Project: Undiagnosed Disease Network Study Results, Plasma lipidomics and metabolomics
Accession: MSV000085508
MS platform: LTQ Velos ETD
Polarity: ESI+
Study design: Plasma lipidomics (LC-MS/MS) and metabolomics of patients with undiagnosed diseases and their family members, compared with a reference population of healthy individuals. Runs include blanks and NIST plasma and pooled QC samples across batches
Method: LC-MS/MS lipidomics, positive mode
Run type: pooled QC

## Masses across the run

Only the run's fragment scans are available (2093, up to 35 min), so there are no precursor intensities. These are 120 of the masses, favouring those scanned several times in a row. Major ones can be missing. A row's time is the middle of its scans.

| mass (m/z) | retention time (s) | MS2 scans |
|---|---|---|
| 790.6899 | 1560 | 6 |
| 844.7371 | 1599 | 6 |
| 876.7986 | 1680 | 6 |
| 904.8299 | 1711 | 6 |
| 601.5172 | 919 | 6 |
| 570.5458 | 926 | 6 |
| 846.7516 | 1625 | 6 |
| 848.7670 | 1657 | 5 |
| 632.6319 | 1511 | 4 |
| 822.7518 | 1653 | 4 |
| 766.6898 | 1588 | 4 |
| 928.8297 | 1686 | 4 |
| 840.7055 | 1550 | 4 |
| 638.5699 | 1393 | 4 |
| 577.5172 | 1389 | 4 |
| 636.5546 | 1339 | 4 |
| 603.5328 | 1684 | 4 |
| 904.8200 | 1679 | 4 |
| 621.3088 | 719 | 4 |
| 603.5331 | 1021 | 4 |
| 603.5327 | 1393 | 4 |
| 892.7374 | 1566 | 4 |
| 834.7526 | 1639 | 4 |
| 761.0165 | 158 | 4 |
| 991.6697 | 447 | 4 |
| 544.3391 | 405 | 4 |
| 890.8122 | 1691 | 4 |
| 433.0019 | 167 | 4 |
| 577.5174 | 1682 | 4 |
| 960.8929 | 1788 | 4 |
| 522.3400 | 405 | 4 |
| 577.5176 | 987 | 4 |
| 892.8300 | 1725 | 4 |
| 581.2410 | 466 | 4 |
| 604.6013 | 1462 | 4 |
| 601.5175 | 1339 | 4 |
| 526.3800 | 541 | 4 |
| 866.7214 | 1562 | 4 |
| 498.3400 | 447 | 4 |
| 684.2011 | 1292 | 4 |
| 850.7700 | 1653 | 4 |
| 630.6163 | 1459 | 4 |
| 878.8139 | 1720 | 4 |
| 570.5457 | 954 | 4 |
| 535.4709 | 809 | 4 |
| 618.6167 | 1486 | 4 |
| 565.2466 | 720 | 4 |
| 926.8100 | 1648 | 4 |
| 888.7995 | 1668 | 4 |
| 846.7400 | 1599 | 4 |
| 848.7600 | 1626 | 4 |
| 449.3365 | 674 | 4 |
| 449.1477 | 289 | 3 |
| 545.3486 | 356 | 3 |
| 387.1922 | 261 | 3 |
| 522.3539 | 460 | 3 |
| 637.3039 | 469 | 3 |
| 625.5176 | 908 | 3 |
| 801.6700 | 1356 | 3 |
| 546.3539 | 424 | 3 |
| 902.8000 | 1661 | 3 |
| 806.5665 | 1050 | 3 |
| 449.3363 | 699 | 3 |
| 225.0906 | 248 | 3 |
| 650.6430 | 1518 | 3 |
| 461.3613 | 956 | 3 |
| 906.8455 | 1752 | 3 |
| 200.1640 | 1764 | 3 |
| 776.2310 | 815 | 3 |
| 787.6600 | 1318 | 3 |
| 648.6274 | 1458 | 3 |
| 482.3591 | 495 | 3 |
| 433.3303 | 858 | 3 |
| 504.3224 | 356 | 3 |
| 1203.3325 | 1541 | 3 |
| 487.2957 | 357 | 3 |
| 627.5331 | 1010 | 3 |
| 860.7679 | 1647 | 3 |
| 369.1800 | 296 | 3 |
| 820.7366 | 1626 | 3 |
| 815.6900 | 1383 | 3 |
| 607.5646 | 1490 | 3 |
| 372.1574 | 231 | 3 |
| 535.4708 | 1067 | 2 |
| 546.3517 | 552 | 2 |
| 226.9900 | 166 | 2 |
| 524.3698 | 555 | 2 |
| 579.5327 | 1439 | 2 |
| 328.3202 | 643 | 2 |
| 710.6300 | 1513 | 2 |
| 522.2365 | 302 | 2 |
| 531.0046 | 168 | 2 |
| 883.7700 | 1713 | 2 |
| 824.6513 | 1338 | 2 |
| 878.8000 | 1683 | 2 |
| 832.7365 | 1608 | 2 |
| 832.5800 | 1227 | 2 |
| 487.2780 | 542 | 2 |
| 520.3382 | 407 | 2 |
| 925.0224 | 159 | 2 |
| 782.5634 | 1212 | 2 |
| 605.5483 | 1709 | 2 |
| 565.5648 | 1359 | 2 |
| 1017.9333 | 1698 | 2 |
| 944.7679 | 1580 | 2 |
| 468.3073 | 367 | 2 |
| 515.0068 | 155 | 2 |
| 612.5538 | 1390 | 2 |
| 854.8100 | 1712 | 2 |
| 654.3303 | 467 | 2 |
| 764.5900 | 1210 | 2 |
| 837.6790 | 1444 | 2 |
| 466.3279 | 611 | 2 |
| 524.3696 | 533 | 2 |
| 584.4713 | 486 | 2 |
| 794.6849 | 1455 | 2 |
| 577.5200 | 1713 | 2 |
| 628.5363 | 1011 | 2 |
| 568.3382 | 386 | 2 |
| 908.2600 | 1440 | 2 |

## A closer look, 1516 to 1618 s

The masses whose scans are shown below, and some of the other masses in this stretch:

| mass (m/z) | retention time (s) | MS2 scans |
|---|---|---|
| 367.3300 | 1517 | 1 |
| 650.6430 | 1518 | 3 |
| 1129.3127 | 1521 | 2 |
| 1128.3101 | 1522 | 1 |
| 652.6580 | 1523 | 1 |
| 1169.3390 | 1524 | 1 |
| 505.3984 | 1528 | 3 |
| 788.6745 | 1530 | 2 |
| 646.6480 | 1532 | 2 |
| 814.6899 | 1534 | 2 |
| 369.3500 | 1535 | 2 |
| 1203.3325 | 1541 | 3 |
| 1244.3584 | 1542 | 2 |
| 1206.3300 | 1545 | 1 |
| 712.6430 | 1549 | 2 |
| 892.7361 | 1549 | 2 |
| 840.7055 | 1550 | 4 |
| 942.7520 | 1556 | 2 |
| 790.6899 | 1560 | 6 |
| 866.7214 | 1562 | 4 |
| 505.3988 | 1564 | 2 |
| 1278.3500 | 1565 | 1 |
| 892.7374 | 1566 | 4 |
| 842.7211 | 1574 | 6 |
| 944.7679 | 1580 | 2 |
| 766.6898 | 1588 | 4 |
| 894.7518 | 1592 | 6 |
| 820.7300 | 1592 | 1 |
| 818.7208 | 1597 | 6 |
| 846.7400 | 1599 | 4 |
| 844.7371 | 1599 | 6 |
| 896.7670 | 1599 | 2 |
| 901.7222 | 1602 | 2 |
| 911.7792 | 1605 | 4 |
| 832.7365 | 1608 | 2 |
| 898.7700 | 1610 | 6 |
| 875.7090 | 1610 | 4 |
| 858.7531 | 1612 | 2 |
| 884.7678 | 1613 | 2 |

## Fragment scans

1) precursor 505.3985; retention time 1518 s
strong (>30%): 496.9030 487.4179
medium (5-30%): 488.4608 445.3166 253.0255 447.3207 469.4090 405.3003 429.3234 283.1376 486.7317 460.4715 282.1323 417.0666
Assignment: Best ion formula, uncertain: C30H53N2O4+. This scan alone may not settle the call. Some main peaks are unassigned, so the spectrum may be mixed.

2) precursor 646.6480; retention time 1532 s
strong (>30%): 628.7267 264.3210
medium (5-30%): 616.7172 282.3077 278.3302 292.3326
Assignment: Likely inorganic or metal-containing ion.

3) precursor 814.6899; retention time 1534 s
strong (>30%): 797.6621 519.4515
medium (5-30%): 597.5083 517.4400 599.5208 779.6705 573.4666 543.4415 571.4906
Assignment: The ion is C51H92NO6+.

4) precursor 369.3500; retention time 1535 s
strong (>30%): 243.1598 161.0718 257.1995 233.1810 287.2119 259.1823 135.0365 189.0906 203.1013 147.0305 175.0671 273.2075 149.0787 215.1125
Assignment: The ion is C27H45+. This scan alone may not settle the call. Some main peaks are unassigned, so the spectrum may be mixed.

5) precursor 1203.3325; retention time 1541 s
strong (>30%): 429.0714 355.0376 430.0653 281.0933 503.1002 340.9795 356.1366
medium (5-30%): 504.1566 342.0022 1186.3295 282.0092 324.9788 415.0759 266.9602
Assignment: Likely siloxane background ion. This scan alone may not settle the call.

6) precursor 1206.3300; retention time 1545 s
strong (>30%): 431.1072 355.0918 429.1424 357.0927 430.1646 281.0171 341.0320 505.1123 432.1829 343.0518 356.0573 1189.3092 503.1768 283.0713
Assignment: Likely siloxane background ion. This scan alone may not settle the call.

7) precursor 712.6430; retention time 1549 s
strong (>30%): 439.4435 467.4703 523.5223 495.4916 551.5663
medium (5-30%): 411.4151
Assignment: The ion is C43H86NO6+. This scan alone may not settle the call. Some main peaks are unassigned, so the spectrum may be mixed.

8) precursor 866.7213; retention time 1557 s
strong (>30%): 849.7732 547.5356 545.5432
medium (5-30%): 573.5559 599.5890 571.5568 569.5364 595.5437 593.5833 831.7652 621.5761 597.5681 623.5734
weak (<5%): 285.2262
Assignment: Best ion formula, uncertain: C55H96NO6+.

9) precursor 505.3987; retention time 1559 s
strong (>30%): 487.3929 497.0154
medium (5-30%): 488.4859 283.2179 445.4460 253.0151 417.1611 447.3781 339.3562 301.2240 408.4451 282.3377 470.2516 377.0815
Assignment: Likely siloxane background ion. This scan alone may not settle the call.

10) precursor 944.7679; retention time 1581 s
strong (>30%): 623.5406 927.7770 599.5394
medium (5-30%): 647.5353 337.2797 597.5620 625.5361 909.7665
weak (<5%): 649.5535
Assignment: Best ion formula, uncertain: C61H102NO6+.
Assigned peaks:
- m/z 597.5620 C41H73O2+
- m/z 599.5394 C40H71O3+
- m/z 623.5406 C42H71O3+
- m/z 625.5361 C45H69O+
- m/z 649.5535 C44H73O3+

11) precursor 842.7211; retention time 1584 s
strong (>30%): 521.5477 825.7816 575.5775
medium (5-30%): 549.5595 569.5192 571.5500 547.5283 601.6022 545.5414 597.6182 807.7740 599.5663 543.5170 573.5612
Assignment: Best ion formula, uncertain: C53H96NO6+.

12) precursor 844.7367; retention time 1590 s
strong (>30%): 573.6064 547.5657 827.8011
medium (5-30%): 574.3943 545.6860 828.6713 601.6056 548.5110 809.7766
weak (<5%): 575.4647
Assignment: The ion is C53H98NO6+. This scan alone may not settle the call.

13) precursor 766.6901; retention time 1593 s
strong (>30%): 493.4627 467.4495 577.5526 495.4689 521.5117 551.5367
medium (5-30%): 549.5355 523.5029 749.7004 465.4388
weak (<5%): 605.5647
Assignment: Best ion formula, uncertain: C47H92NO6+.

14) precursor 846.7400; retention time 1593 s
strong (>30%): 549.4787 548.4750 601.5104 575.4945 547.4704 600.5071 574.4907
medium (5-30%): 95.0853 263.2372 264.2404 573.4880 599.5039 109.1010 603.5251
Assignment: Fragments with one fitting formula: 109.1010 C8H13+, 95.0853 C7H11+. No confident formula. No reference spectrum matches.

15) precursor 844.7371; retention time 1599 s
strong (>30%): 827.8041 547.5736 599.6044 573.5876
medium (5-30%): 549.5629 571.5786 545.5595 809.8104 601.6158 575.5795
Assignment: Best ion formula, uncertain: C53H98NO6+. This scan alone may not settle the call.

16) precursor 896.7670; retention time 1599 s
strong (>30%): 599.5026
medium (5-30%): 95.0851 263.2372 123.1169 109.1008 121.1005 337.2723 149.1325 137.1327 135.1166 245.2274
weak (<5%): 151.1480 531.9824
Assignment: Level 3: TG 54:6 | C57H98O6 | [M+NH4]+.
Assigned peaks:
- m/z 95.0851 C7H11+
- m/z 109.1008 C8H13+
- m/z 121.1005 C9H13+
- m/z 123.1169 C9H15+
- m/z 135.1166 C10H15+
- m/z 137.1327 C10H17+
- m/z 149.1325 C11H17+
- m/z 151.1480 C11H19+
- m/z 263.2372 C18H31O+
- m/z 599.5026 C39H67O4+

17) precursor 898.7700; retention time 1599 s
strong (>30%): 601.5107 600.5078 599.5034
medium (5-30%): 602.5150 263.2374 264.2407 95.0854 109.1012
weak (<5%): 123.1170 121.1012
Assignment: Fragments with one fitting formula: 109.1012 C8H13+, 95.0854 C7H11+. No confident formula. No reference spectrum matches.

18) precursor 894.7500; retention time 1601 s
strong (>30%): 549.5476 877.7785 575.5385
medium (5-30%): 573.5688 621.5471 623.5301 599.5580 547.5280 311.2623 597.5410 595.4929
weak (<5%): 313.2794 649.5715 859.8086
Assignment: Best ion formula, uncertain: C57H100NO6+. Class: Glycerolipids. This scan alone may not settle the call.
Assigned peaks:
- m/z 575.5385 C38H71O3+
- m/z 595.4929 C36H67O6+

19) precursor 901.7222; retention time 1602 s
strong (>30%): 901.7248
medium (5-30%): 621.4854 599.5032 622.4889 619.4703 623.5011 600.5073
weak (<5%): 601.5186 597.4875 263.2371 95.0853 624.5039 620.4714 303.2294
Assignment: Appears at about the same time as scan 16, and the two masses fit one molecule, C57H98O6, as [M+NH4]+ there and [M+Na]+ here. The ion is then C57H98NaO6+.
Assigned peaks:
- m/z 95.0853 C7H11+
- m/z 263.2371 C18H31O+
- m/z 303.2294 C18H32NaO2+
- m/z 597.4875 C39H65O4+
- m/z 599.5032 C39H67O4+
- m/z 601.5186 C39H69O4+
- m/z 621.4854 C39H66NaO4+
- m/z 901.7248 precursor

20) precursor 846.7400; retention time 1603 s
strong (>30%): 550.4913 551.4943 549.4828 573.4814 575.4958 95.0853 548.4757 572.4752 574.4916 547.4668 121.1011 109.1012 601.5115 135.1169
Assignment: Best ion formula, uncertain: C53H98NO6+. The selected precursor is its M+2 isotope peak.

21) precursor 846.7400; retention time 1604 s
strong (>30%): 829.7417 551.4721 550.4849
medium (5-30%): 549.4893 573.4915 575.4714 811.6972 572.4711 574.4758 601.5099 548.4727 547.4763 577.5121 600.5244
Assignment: Best ion formula, uncertain: C53H98NO6+. The selected precursor is its M+2 isotope peak.

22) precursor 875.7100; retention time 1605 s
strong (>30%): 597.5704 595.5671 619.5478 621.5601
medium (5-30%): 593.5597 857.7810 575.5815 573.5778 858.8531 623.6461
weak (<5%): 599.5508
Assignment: The ion is C55H96NaO6+. This scan alone may not settle the call.

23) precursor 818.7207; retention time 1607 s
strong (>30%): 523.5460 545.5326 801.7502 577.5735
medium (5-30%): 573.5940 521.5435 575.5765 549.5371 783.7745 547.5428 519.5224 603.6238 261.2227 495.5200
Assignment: Best ion formula, uncertain: C51H96NO6+.

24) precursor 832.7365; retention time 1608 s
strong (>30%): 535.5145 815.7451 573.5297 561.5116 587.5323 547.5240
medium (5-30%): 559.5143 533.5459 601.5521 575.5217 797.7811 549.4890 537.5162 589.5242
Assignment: Best ion formula, uncertain: C52H98NO6+.

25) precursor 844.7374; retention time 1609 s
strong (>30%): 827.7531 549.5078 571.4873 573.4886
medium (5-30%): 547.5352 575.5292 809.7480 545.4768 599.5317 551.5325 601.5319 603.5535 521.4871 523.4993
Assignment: Best ion formula, uncertain: C53H98NO6+.

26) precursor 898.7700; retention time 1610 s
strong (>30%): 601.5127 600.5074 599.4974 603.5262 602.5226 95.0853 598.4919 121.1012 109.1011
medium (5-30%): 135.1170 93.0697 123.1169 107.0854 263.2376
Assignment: Fragments with one fitting formula: 135.1170 C10H15+, 123.1169 C9H15+, 121.1012 C9H13+, 109.1011 C8H13+, 107.0854 C8H11+, 95.0853 C7H11+, 93.0697 C7H9+. No confident formula. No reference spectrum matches.

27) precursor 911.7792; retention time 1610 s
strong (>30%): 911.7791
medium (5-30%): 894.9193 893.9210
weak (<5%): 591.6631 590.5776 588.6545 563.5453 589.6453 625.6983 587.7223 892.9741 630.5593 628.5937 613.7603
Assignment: Best ion formula, uncertain: C57H103N2O6+. This ion alone may not settle the call.

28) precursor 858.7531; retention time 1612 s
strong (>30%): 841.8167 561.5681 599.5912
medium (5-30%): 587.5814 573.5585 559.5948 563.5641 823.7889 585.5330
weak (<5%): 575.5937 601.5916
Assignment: The ion is C54H100NO6+. This scan alone may not settle the call. Some main peaks are unassigned, so the spectrum may be mixed.

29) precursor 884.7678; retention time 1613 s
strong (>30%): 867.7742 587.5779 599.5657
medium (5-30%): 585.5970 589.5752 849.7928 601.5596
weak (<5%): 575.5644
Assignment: Best ion formula, uncertain: C56H102NO6+. This scan alone may not settle the call.

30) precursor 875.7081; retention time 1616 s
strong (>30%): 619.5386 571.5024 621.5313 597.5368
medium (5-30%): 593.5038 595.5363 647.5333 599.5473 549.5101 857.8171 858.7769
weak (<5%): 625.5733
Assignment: The ion is C55H96NaO6+. This scan alone may not settle the call.

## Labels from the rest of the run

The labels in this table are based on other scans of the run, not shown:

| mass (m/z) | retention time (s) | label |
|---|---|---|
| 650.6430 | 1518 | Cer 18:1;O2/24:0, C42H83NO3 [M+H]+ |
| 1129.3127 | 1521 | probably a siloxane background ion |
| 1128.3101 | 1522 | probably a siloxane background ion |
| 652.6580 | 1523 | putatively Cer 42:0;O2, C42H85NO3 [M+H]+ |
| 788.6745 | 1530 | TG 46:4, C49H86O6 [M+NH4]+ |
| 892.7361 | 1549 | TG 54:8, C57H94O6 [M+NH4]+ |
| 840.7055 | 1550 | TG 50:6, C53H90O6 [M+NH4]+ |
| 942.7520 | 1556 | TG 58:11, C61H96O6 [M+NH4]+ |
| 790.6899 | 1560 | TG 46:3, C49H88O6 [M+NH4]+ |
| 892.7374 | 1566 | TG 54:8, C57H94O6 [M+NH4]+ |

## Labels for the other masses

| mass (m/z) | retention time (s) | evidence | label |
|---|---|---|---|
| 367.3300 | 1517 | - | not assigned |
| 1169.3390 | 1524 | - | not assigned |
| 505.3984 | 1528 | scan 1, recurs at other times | tentatively C30H53N2O4+ (the spectrum may be mixed) (perhaps background, or a peak's tail) |
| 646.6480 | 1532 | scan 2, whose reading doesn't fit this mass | not assigned |
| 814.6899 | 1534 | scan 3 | probably C51H92NO6+ |
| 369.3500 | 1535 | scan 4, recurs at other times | probably C27H45+ (the spectrum may be mixed) (perhaps background, or a peak's tail) |
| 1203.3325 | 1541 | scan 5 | probably a siloxane background ion |
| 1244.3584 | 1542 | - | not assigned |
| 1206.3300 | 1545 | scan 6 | probably a siloxane background ion |
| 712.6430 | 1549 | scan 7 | probably C43H86NO6+ (the spectrum may be mixed) |
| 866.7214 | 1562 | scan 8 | tentatively C55H96NO6+ |
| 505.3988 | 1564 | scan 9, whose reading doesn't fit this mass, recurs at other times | not assigned (perhaps background, or a peak's tail) |
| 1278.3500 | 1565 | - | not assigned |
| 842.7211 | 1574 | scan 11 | tentatively C53H96NO6+ |
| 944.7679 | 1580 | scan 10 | tentatively C61H102NO6+ |
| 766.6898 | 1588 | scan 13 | tentatively C47H92NO6+ |
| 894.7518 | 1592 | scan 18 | tentatively C57H100NO6+ |
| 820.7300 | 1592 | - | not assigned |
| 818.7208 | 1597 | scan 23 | tentatively C51H96NO6+ |
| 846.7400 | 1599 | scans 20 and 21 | perhaps an isotope peak of C53H98NO6+ |
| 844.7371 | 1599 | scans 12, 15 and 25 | probably C53H98NO6+ |
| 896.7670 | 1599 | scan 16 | TG 54:6, C57H98O6 [M+NH4]+ |
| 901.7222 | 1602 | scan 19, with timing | probably [M+Na]+ of the molecule that gives 896.7670 (TG 54:6) |
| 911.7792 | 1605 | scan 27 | tentatively C57H103N2O6+ |
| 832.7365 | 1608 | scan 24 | tentatively C52H98NO6+ |
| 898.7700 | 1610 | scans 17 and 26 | not assigned |
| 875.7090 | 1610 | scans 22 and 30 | probably C55H96NaO6+ |
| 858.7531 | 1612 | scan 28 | probably C54H100NO6+ (the spectrum may be mixed) |
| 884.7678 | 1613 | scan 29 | tentatively C56H102NO6+ |

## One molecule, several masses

- At 1599 s, 2 masses probably come from one molecule, TG 54:6 (C57H98O6): 896.7670 [M+NH4]+ and 901.7222 [M+Na]+.